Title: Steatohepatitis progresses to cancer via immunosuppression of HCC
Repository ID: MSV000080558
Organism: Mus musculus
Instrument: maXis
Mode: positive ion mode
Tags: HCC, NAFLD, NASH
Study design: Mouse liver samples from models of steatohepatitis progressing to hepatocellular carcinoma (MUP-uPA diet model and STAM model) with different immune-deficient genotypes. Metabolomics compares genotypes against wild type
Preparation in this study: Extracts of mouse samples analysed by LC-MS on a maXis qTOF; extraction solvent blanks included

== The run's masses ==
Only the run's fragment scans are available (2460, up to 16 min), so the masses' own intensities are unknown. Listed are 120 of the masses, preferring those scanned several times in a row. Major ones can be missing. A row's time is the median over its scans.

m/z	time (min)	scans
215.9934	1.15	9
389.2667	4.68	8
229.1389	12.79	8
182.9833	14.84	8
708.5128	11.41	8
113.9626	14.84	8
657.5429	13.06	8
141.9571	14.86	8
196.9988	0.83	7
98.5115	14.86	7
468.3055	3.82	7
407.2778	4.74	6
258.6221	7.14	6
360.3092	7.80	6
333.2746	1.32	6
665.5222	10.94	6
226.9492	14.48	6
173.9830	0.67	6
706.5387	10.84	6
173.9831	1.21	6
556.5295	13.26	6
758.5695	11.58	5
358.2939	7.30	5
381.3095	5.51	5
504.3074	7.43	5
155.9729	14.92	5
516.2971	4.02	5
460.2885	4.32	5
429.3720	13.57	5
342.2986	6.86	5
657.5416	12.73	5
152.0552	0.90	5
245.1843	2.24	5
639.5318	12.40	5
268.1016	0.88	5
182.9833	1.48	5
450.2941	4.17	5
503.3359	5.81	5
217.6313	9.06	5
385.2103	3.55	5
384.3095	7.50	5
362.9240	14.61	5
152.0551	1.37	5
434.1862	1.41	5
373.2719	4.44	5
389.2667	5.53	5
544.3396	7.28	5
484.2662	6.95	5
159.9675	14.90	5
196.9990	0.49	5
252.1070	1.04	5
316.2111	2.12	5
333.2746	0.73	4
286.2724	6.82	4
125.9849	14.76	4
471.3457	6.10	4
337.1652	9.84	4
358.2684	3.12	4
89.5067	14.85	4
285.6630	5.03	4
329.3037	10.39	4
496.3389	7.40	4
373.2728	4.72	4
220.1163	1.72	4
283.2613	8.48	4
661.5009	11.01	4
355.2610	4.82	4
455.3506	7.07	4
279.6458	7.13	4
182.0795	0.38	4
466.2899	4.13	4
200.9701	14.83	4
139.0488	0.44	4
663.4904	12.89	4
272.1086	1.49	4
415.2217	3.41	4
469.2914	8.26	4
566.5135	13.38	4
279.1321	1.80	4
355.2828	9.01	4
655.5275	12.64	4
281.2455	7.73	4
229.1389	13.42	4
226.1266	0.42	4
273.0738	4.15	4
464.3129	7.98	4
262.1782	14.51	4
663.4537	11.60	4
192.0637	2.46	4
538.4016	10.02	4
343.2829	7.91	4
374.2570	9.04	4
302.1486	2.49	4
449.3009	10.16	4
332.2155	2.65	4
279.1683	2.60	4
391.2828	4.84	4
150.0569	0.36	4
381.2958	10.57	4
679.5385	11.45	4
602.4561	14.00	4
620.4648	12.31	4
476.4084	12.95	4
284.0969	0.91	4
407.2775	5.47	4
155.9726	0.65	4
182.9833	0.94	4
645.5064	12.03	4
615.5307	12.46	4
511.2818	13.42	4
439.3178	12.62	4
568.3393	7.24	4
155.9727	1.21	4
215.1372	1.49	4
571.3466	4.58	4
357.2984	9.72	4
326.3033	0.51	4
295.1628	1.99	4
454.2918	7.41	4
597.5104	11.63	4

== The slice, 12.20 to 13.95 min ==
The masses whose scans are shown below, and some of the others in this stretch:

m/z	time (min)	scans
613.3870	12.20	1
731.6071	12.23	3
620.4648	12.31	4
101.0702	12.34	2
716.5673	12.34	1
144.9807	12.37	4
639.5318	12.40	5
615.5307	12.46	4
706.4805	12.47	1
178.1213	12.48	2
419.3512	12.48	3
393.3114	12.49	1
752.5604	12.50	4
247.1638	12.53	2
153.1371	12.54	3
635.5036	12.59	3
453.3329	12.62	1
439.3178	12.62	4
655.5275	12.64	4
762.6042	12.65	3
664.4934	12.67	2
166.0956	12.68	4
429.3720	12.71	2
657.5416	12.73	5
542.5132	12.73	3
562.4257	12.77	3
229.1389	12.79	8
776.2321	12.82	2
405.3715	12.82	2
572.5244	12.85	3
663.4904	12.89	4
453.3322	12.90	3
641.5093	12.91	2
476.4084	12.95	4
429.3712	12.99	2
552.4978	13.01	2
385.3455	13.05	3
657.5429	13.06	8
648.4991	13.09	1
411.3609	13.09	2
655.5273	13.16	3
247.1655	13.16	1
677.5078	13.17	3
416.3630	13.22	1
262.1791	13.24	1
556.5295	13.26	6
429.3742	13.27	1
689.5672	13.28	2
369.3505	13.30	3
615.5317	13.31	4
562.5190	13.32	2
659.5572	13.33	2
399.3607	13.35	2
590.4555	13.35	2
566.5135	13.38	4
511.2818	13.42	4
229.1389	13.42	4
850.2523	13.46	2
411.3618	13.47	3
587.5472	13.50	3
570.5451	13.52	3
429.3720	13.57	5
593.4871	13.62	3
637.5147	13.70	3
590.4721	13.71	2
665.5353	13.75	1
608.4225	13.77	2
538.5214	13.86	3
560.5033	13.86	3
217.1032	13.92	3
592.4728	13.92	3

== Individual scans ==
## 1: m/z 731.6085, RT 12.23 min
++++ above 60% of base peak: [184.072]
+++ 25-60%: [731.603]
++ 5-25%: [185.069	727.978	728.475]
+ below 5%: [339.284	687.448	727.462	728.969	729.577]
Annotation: Composition C41H84N2O6P+; not identified further. This scan alone may not settle the call. Estimated probability 0.97.
Peaks: 184.072 C5H15NO4P+ | 339.284 C21H39O3+ | 731.603 C41H84N2O6P+ (precursor)

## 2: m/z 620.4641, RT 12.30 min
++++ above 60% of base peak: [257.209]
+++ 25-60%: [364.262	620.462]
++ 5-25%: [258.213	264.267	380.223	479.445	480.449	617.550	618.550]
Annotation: Ion C33H67NO7P+, likely [M+H]+ of C33H66NO7P; structure open. Estimated probability 0.93. Likely class: Glycerophospholipids. This scan alone may not settle the call.
Peaks: 257.209 C15H29O3+ | 264.267 C18H34N+ | 479.445 C31H59O3+ | 620.462 C33H67NO7P+ (precursor)

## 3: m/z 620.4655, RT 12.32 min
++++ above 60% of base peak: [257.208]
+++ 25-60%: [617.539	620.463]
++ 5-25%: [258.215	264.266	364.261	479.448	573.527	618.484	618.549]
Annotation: Probably PE O-28:1, C33H66NO7P, as [M+H]+. Estimated probability 0.75.
Peaks: 257.208 C15H29O3+ | 264.266 C18H34N+ | 364.261 C18H39NO4P+ | 620.463 C33H67NO7P+ (precursor)

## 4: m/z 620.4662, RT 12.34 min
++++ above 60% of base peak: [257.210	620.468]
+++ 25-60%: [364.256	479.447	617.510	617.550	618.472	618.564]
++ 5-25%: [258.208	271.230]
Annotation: Losses from the precursor: C2H8NO4P to 479.447. No confident formula. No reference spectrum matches.

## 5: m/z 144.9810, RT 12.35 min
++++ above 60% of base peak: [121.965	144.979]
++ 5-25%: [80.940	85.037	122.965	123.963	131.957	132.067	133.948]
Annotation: Reads as inorganic or metal-containing ion. Estimated probability 0.80.

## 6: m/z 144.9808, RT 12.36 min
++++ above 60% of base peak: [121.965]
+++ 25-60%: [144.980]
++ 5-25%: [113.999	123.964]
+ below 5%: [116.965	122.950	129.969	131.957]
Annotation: Reads as inorganic or metal-containing ion. Estimated probability 0.80.

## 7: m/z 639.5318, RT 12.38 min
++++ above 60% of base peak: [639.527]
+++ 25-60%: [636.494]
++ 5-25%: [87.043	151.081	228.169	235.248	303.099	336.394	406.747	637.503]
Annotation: Fragments with one fitting formula: 87.043 C4H7O2+. No confident formula. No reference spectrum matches.

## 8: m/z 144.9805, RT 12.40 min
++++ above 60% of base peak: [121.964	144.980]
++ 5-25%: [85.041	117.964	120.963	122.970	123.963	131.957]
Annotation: Reads as inorganic or metal-containing ion. Estimated probability 0.80.

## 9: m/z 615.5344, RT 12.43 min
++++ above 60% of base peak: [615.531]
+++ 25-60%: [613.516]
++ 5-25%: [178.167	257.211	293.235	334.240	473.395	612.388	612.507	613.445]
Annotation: Tentative composition C40H71O4+. This scan alone may not settle the call.

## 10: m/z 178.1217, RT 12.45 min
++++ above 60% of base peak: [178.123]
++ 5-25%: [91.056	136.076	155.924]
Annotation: Tentative composition C11H16NO+.

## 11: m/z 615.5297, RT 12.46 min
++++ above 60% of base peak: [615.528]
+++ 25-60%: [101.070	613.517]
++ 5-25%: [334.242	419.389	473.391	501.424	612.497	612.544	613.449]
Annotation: Tentative composition C40H71O4+. This scan alone may not settle the call.

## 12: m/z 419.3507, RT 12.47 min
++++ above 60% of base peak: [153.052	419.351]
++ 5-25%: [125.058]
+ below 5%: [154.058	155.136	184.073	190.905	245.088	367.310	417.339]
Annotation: Ion C27H47O3+, likely [M+H]+ of C27H46O3; structure open. This scan alone may not settle the call. Estimated probability 0.79.
Peaks: 125.058 C7H9O2+ | 153.052 C8H9O3+ | 419.351 C27H47O3+ (precursor)

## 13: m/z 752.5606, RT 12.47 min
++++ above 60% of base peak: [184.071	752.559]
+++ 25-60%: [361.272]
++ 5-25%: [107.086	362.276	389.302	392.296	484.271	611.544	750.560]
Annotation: Composition C43H79NO7P+; not identified further. This scan alone may not settle the call. Estimated probability 0.95.
Peaks: 184.071 C5H15NO4P+ | 361.272 C23H37O3+ | 362.276 C19H41NO3P+ | 389.302 C25H41O3+ | 611.544 C38H76O3P+ | 752.559 C43H79NO7P+ (precursor)

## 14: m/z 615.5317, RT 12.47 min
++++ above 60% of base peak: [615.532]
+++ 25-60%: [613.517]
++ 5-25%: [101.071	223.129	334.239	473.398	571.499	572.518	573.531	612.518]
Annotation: Tentative composition C40H71O4+. This scan alone may not settle the call.

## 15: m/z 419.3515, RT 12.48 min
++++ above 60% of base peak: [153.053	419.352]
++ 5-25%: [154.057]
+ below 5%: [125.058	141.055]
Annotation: Tentative composition C27H47O3+. This scan alone may not settle the call. Estimated probability 0.71.
Peaks: 125.058 C7H9O2+ | 153.053 C8H9O3+ | 419.352 C27H47O3+ (precursor)

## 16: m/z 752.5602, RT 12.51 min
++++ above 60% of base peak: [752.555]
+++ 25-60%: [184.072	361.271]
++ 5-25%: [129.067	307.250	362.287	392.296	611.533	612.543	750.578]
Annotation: Tentative composition C43H79NO7P+.

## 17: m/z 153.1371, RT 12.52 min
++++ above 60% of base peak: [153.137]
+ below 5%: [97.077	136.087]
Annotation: Tentative composition C9H17N2+. This scan alone may not settle the call.

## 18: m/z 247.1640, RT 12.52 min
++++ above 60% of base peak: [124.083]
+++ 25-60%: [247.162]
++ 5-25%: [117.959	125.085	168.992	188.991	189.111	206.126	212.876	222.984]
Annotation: Tentative composition C12H19N6+. This scan alone may not settle the call. Some main peaks are unassigned, so the spectrum may be mixed.

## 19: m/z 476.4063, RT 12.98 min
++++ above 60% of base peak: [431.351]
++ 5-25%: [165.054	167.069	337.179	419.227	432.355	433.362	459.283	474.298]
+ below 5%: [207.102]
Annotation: Tentative composition C30H54NO3+. This scan alone may not settle the call. Estimated probability 0.75.
Peaks: 165.054 C9H9O3+ | 167.069 C9H11O3+ | 431.351 C28H47O3+ (C2H7N lost) | 433.362 C28H49O3+ (C2H5N lost)

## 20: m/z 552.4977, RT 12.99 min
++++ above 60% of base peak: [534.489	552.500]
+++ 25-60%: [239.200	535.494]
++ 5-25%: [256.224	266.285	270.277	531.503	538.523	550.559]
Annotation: No confident formula. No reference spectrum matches.

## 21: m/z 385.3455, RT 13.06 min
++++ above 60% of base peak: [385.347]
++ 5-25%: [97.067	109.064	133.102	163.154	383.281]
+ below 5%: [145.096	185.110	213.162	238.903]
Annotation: Tentative composition C27H45O+.

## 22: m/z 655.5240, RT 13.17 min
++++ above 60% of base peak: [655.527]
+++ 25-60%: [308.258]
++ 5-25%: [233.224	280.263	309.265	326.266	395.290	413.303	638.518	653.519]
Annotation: No confident formula. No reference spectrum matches.

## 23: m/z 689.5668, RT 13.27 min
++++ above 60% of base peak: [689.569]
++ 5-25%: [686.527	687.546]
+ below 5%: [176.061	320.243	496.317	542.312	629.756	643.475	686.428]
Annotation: No confident formula. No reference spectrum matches.

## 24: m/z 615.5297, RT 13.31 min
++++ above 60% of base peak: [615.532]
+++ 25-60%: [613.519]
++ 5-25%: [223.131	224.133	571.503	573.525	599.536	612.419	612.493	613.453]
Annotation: Tentative composition C38H72NaO4+. This scan alone may not settle the call.

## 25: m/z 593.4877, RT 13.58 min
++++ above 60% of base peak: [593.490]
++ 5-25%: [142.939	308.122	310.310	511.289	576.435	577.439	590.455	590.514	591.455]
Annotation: Tentative composition C38H66NaO3+. Another ion of the same compound would help confirm this.

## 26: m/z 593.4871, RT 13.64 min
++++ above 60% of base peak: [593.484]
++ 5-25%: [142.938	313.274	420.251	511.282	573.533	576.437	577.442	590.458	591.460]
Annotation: Tentative composition C38H66NaO3+. Another ion of the same compound would help confirm this.

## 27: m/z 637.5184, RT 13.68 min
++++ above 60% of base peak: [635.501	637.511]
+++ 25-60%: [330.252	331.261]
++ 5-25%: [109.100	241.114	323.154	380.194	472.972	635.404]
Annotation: Tentative composition C40H70NaO4+. Another ion of the same compound would help confirm this.

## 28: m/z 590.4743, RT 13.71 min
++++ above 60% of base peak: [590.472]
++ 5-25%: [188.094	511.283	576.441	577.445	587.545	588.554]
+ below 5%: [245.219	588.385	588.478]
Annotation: Tentative composition C36H64NO5+. This scan alone may not settle the call.

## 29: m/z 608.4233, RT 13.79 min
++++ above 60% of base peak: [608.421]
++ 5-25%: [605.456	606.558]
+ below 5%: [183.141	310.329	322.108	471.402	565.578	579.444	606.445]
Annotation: No confident formula. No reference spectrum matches.

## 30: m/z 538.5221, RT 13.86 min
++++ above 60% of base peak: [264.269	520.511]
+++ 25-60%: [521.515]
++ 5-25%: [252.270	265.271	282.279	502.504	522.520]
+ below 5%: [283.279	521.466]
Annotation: Cer 18:1;O2/16:0, C34H67NO3, [M+H]+ (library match).
Peaks: 264.269 C18H34N+ | 282.279 C18H36NO+

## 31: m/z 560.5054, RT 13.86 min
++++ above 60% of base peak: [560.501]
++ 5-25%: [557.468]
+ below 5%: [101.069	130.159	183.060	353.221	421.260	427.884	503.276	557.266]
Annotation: Elutes with scan 30, and the two masses fit one molecule, C34H67NO3, as [M+H]+ there and [M+Na]+ here. Going by this scan only: Tentative composition C36H66NO3+. This scan alone may not settle the call.

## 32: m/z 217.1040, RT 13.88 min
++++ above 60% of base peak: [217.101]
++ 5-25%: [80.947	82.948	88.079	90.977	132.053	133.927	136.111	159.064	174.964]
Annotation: Reads as inorganic or metal-containing ion. This scan alone may not settle the call. Estimated probability 0.78.

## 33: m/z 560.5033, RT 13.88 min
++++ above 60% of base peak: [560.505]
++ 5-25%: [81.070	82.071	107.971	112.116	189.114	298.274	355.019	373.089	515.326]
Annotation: Appears at about the same time as scan 30, and the two masses fit one molecule, C34H67NO3, as [M+H]+ there and [M+Na]+ here. From this scan alone: Composition C36H66NO3+; not identified further. This scan alone may not settle the call.

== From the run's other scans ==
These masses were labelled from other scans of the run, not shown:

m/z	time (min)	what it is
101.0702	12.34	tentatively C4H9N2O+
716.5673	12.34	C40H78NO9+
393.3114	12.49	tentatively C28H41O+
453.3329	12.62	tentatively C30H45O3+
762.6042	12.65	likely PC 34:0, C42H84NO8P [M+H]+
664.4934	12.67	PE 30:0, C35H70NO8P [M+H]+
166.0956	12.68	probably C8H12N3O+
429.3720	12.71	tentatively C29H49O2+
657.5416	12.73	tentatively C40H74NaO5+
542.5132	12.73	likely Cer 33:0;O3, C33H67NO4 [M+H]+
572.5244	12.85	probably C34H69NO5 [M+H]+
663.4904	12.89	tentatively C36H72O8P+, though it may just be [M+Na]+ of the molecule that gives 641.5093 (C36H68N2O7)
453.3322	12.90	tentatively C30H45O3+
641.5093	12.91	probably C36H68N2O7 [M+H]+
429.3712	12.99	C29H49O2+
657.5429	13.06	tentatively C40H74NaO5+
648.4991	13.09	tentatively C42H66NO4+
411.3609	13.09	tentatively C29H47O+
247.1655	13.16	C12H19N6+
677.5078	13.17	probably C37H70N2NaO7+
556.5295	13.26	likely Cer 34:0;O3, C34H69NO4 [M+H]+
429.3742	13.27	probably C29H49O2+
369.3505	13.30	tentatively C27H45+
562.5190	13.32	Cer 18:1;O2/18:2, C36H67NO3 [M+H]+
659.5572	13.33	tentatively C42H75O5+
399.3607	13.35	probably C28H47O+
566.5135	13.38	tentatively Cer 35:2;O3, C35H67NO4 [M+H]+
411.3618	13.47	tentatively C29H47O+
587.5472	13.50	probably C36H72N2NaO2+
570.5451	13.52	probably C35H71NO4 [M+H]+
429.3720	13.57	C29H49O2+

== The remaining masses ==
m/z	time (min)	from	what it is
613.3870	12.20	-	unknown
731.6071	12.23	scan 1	probably C41H84N2O6P+
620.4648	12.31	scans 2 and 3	likely PE O-28:1, C33H66NO7P [M+H]+
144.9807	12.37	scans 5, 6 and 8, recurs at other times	probably an inorganic or metal-containing ion (perhaps background, or a peak's tail)
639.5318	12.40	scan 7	unknown
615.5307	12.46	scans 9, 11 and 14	tentatively C40H71O4+
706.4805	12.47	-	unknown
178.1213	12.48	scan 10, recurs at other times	tentatively C11H16NO+ (perhaps background, or a peak's tail)
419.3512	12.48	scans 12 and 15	probably C27H46O3 [M+H]+
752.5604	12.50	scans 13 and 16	probably C43H79NO7P+
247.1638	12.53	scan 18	tentatively C12H19N6+ (the spectrum may be mixed)
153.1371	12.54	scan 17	tentatively C9H17N2+
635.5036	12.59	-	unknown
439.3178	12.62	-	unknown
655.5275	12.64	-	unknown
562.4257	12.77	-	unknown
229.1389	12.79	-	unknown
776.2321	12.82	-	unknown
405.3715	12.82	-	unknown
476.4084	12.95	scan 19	tentatively C30H54NO3+
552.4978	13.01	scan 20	unknown
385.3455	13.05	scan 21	tentatively C27H45O+
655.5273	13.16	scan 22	unknown
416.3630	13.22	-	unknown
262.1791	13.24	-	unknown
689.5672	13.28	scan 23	unknown
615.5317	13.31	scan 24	tentatively C38H72NaO4+
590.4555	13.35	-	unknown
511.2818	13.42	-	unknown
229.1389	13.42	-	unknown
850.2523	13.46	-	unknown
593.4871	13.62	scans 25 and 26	tentatively C38H66NaO3+
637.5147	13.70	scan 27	tentatively C40H70NaO4+
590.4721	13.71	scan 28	tentatively C36H64NO5+
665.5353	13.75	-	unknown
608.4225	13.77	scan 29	unknown
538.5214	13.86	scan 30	putatively Cer 18:1;O2/16:0, C34H67NO3 [M+H]+
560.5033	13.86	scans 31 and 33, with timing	tentatively C36H66NO3+, though it may just be [M+Na]+ of the molecule that gives 538.5214 (putatively Cer 18:1;O2/16:0)
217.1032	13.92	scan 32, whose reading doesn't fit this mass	unknown
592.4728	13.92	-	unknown